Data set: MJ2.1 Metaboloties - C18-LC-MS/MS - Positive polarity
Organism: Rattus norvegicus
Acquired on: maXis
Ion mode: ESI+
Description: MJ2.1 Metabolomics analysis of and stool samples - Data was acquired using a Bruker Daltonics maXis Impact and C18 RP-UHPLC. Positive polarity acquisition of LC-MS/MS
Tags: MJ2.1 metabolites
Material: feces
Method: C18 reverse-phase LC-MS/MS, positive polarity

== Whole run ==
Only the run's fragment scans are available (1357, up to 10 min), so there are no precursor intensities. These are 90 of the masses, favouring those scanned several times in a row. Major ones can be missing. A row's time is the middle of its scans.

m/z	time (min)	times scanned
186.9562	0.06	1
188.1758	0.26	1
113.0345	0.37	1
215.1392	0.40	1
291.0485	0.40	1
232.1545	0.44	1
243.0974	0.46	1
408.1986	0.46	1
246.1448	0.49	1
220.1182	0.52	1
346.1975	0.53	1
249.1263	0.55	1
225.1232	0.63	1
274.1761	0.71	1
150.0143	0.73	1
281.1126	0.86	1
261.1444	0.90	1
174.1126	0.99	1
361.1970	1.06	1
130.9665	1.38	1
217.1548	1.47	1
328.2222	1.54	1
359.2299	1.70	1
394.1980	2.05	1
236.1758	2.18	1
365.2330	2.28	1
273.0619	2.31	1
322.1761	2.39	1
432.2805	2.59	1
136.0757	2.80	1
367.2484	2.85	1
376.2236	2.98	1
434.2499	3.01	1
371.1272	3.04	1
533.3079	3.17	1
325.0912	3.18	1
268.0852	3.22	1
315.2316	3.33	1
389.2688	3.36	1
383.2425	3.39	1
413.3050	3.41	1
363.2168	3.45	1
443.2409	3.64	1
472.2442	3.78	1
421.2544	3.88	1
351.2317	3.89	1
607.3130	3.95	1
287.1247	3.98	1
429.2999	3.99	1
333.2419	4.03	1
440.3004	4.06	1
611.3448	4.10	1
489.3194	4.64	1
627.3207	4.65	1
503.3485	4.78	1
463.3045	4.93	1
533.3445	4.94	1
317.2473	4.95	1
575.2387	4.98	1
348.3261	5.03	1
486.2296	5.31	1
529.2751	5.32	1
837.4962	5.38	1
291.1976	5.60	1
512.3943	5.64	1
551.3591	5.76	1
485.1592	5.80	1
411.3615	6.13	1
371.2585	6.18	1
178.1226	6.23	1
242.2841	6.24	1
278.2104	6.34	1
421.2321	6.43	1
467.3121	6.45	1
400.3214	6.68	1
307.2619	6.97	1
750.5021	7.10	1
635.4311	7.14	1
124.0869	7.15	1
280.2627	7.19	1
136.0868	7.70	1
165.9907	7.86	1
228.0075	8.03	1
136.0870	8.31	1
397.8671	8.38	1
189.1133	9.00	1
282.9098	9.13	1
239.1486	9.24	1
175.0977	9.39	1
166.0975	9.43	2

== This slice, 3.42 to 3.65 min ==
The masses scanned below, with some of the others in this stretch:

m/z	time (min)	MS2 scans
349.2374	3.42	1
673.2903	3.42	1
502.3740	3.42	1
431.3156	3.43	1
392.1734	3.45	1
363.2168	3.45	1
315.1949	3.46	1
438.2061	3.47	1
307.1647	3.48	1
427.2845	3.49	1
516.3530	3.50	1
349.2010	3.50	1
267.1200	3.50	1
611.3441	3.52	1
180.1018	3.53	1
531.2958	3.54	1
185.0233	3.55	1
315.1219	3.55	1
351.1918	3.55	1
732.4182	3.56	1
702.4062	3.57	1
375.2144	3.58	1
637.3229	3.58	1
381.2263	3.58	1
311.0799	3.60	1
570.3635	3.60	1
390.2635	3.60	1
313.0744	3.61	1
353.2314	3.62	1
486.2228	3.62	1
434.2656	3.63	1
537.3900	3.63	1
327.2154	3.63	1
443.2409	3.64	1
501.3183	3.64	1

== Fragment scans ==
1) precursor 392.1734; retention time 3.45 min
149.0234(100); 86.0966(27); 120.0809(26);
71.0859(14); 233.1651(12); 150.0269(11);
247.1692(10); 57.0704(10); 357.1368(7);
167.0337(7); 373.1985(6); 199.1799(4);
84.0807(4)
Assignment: Small ions: 120.0809 C8H10N+, 86.0966 C5H12N+, 71.0859 C5H11+, 57.0704 C4H9+. Commonly read as 120.0809 (phenylalanine immonium), 86.0966 (leucine or isoleucine immonium), though other structures fit. Formula: undetermined. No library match.

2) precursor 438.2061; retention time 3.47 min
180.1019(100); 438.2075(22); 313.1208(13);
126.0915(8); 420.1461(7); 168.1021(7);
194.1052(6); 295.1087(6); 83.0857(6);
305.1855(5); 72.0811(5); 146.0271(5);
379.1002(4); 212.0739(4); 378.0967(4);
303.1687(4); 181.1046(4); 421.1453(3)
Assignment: Best ion formula, uncertain: C21H32N3O5S+.
Assigned peaks:
72.0811: C4H10N+
83.0857: C6H11+
126.0915: C7H12NO+
146.0271: C5H8NO2S+
168.1021: C9H14NO2+
180.1019: C10H14NO2+
212.0739: C10H14NO2S+
305.1855: C17H25N2O3+
313.1208: C14H21N2O4S+
438.2075: C21H32N3O5S+ (precursor)

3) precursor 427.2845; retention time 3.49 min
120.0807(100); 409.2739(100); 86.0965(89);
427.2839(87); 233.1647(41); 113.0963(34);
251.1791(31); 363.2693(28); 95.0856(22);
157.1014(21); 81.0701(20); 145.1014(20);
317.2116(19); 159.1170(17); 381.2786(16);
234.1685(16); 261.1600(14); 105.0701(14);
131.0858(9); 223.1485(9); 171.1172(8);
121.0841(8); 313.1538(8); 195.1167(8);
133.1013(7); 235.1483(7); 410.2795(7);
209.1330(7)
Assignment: Neutral losses: H2O to 409.2739, CH2O2 to 381.2786, CH2O2 + H2O to 363.2693. Small ions: 171.1172 C13H15+, 159.1170 C12H15+, 157.1014 C12H13+, 145.1014 C11H13+, 133.1013 C10H13+, 131.0858 C10H11+, 120.0807 C8H10N+, 113.0963 C7H13O+, 105.0701 C8H9+, 95.0856 C7H11+, 86.0965 C5H12N+, 81.0701 C6H9+. Commonly read as 120.0807 (phenylalanine immonium), 86.0965 (leucine or isoleucine immonium), though other structures fit. Formula: undetermined. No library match.

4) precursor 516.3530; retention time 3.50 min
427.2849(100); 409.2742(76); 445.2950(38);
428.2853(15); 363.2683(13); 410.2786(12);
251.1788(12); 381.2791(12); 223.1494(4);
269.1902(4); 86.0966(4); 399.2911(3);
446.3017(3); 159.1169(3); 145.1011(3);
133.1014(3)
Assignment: Ion C27H50NO8+, likely [M+NH4]+ of C27H46O8; structure open. Likely class: Steroids and steroid derivatives.
Assigned peaks:
251.1788: C19H23+
269.1902: C19H25O+
381.2791: C26H37O2+
427.2849: C27H39O4+
445.2950: C27H41O5+

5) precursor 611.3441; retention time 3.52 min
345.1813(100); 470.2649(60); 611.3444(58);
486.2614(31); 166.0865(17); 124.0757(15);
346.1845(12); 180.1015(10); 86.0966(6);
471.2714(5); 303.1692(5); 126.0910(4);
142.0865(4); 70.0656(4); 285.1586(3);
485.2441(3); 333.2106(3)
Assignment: Ion C33H47N4O7+, likely [M+H]+ of C33H46N4O7; structure open. Likely class: Tetrapyrroles and derivatives.
Assigned peaks:
86.0966: C5H12N+
124.0757: C7H10NO+
126.0910: C7H12NO+
142.0865: C7H12NO2+
166.0865: C9H12NO2+
180.1015: C10H14NO2+
303.1692: C17H23N2O3+
345.1813: C19H25N2O4+
470.2649: C26H36N3O5+
611.3444: C33H47N4O7+ (precursor)
Chance of each structure for C33H46N4O7 [M+H]+:
CCC1C(C=C2NC(Cc3[nH]c(CC4NC(=O)C(C(C)O)=C4C)c(C)c3CCC(=O)O)=C(CCC(=O)O)C2C)NC(=O)C1C, p=9%
CCC1C(CC2=NC(Cc3[nH]c(CC4NC(=O)C(CCO)=C4C)c(C)c3CCC(=O)O)C(CCC(=O)O)=C2C)NC(=O)C1C (in silico), p=7%
CCC1=C(C)C(Cc2[nH]c(Cc3[nH]c(CC4NC(=O)C(C)C4CCO)c(C)c3CCC(=O)O)c(CCC(=O)O)c2C)NC1=O (in silico), p=4%
none of these, p=80%

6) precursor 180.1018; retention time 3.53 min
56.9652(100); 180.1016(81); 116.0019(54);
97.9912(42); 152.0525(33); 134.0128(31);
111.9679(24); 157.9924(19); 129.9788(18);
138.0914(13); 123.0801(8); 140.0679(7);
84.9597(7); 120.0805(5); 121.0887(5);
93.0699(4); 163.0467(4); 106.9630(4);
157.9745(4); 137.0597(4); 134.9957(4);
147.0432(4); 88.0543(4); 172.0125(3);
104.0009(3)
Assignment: The ion is C10H14NO2+. A better scan would help confirm this. Much of the strong signal is not assigned to this ion.

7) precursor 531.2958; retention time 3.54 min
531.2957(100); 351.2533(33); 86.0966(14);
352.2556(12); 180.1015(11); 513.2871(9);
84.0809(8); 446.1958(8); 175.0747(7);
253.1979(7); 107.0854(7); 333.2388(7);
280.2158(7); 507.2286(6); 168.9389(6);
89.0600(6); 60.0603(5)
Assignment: Neutral losses: H2O to 513.2871. Small ions: 107.0854 C8H11+, 89.0600 C4H9O2+, 86.0966 C5H12N+, 84.0809 C5H10N+. Commonly read as 89.0600 (polyethylene glycol unit), 86.0966 (leucine or isoleucine immonium), 84.0809 (lysine or pipecolate immonium), though other structures fit. Formula: undetermined. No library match.

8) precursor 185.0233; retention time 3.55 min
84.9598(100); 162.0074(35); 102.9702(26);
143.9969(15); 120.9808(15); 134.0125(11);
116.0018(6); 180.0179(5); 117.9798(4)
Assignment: Probably not a sample metabolite as such: calcium adduct ion, CaC5H9N2O3+.

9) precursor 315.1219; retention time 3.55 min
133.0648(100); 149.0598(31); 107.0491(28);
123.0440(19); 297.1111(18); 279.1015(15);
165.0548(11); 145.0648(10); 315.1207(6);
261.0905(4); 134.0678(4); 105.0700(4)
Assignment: Ion C18H19O5+, likely [M+H]+ of C18H18O5; structure open. Likely class: Furanoid lignans.
Assigned peaks:
107.0491: C7H7O+
123.0440: C7H7O2+
133.0648: C9H9O+
145.0648: C10H9O+
149.0598: C9H9O2+
165.0548: C9H9O3+
261.0905: C18H13O2+
279.1015: C18H15O3+
297.1111: C18H17O4+
315.1207: C18H19O5+ (precursor)
Chance of each structure for C18H18O5 [M+H]+:
5-Hydroxyenterolactone, O=C1OCC(Cc2cccc(O)c2)C1Cc1cc(O)cc(O)c1, p=26%
4'-Hydroxyenterolactone, O=C1OCC(Cc2ccc(O)c(O)c2)C1Cc1cccc(O)c1, p=10%
4-Hydroxyenterolactone, O=C1OCC(Cc2cccc(O)c2)C1Cc1ccc(O)c(O)c1, p=8%
6'-Hydroxyenterolactone, O=C1OCC(Cc2cc(O)ccc2O)C1Cc1cccc(O)c1, p=4%
6-Hydroxyenterolactone, O=C1OCC(Cc2cccc(O)c2)C1Cc1cc(O)ccc1O, p=4%
none of these, p=48%

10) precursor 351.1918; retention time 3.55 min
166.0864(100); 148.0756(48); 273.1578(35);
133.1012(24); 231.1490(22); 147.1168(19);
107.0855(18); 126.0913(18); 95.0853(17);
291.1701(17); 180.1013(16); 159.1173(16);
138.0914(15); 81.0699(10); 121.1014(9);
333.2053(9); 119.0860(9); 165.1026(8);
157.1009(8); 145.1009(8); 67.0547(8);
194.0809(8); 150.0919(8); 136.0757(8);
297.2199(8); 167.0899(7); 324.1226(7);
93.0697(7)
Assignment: Best ion formula, uncertain: C18H27N2O5+.
Assigned peaks:
67.0547: C5H7+
81.0699: C6H9+
93.0697: C7H9+
95.0853: C7H11+
107.0855: C8H11+
119.0860: C9H11+
121.1014: C9H13+
126.0913: C7H12NO+
133.1012: C10H13+
136.0757: C8H10NO+
138.0914: C8H12NO+
145.1009: C11H13+
147.1168: C11H15+
148.0756: C9H10NO+
150.0919: C9H12NO+
157.1009: C12H13+
159.1173: C12H15+
165.1026: C9H13N2O+
166.0864: C9H12NO2+
180.1013: C10H14NO2+
194.0809: C10H12NO3+
231.1490: C14H19N2O+
291.1701: C16H23N2O3+

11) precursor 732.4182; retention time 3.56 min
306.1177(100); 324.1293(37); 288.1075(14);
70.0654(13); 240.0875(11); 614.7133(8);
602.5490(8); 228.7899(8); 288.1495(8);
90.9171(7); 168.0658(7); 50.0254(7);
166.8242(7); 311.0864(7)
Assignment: Small ions: 168.0658 C8H10NO3+, 70.0654 C4H8N+. Formula: undetermined. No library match.

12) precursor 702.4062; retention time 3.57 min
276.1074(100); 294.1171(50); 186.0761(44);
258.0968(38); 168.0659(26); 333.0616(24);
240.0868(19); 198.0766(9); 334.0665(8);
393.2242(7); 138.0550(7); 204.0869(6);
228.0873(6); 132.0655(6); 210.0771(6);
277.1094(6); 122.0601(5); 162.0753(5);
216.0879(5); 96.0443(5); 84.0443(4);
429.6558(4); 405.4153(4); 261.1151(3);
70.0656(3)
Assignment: Best ion formula, uncertain: C35H60NO13+.
Assigned peaks:
84.0443: C4H6NO+
96.0443: C5H6NO+
122.0601: C7H8NO+
132.0655: C5H10NO3+
138.0550: C7H8NO2+
162.0753: C6H12NO4+
168.0659: C8H10NO3+
186.0761: C8H12NO4+
198.0766: C9H12NO4+
204.0869: C8H14NO5+
210.0771: C10H12NO4+
228.0873: C10H14NO5+
240.0868: C11H14NO5+
258.0968: C11H16NO6+
276.1074: C11H18NO7+
294.1171: C11H20NO8+
333.0616: C16H13O8+

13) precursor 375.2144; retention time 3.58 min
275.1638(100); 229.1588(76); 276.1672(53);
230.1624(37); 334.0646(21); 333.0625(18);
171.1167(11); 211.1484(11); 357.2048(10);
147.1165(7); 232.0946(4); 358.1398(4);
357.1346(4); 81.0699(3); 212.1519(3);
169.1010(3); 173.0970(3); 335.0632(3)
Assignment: Best ion formula, uncertain: C20H32NaO5+.
Assigned peaks:
147.1165: C11H15+
171.1167: C13H15+
229.1588: C16H21O+
275.1638: C17H23O3+
357.2048: C20H30NaO4+

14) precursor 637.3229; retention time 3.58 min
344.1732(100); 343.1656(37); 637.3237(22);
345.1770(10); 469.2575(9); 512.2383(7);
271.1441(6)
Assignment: Best ion formula, uncertain: C34H45N4O8+. Another ion of the same compound would help confirm this.
Assigned peaks:
271.1441: C16H19N2O2+
343.1656: C19H23N2O4+
344.1732: C19H24N2O4+•
469.2575: C28H37O6+
512.2383: C27H34N3O7+
637.3237: C34H45N4O8+ (precursor)

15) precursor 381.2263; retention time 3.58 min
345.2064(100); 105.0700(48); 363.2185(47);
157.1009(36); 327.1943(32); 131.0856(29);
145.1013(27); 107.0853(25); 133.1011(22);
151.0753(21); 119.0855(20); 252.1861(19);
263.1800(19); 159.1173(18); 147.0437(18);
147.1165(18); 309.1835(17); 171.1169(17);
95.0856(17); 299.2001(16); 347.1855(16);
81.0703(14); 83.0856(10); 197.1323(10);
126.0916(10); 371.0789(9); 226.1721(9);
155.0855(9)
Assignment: Best ion formula, uncertain: C21H33O6+.
Assigned peaks:
81.0703: C6H9+
83.0856: C6H11+
95.0856: C7H11+
105.0700: C8H9+
107.0853: C8H11+
119.0855: C9H11+
131.0856: C10H11+
133.1011: C10H13+
145.1013: C11H13+
147.0437: C9H7O2+
147.1165: C11H15+
151.0753: C9H11O2+
155.0855: C12H11+
157.1009: C12H13+
159.1173: C12H15+
171.1169: C13H15+
197.1323: C15H17+
263.1800: C20H23+
299.2001: C20H27O2+
327.1943: C21H27O3+
345.2064: C21H29O4+
347.1855: C20H27O5+
363.2185: C21H31O5+

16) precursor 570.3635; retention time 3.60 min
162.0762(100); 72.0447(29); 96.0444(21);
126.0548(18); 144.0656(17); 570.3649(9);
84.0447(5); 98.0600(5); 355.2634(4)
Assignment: Ion C30H52NO9+, likely [M+H]+ of C30H51NO9; structure open.
Assigned peaks:
72.0447: C3H6NO+
84.0447: C4H6NO+
96.0444: C5H6NO+
98.0600: C5H8NO+
126.0548: C6H8NO2+
144.0656: C6H10NO3+
162.0762: C6H12NO4+
570.3649: C30H52NO9+ (precursor)

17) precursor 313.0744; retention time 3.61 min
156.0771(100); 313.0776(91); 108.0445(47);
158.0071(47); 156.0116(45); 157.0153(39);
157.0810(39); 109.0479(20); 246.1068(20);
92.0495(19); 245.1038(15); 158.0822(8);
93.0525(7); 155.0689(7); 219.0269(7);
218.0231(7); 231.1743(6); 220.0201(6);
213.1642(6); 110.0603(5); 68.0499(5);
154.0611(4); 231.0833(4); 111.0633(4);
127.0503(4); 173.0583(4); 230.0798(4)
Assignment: Small ions: 110.0603 C6H8NO+, 108.0445 C6H6NO+, 92.0495 C6H6N+. Ranked ion formulas (unconfirmed): C9H14N4NaO7+ 0.09. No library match.

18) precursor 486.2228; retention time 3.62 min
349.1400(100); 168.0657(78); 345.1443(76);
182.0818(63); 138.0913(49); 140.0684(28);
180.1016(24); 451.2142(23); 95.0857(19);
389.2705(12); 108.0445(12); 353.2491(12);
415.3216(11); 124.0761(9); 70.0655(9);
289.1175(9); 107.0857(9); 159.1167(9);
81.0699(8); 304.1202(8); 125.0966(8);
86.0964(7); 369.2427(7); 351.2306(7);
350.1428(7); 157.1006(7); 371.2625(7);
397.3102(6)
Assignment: Small ions: 168.0657 C8H10NO3+, 159.1167 C12H15+, 157.1006 C12H13+, 138.0913 C8H12NO+, 125.0966 C8H13O+, 124.0761 C7H10NO+, 108.0445 C6H6NO+, 107.0857 C8H11+, 95.0857 C7H11+, 86.0964 C5H12N+, 81.0699 C6H9+, 70.0655 C4H8N+. Ranked ion formulas (unconfirmed): C25H32N3O7+ 0.25. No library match.

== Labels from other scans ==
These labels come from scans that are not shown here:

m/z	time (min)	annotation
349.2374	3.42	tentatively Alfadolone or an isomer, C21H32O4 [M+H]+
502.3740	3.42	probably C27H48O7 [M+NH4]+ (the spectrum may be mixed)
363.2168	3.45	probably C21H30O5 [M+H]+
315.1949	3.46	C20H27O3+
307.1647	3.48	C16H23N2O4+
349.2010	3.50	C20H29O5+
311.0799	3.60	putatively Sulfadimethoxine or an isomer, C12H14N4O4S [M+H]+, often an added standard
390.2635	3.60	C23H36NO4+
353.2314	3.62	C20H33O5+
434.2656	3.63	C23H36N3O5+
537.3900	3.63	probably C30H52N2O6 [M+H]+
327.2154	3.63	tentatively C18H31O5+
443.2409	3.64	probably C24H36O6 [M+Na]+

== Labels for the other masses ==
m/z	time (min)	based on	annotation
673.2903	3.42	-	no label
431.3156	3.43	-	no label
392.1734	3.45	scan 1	no label
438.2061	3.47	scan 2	tentatively C21H32N3O5S+
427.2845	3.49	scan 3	no label
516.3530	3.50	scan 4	probably C27H46O8 [M+NH4]+
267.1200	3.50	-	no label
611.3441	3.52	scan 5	probably C33H46N4O7 [M+H]+
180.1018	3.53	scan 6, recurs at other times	probably C10H14NO2+ (the spectrum may be mixed) (perhaps background, or a peak's tail)
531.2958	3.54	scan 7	no label
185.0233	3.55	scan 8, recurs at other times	probably a calcium adduct ion (perhaps background, or a peak's tail)
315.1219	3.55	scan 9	probably C18H18O5 [M+H]+
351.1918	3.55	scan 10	tentatively C18H27N2O5+
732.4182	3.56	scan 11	no label
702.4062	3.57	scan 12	tentatively C35H60NO13+
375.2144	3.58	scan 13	tentatively C20H32NaO5+
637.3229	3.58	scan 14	tentatively C34H45N4O8+
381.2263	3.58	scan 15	tentatively C21H33O6+
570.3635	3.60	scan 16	probably C30H51NO9 [M+H]+
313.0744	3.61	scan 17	no label
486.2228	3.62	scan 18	no label
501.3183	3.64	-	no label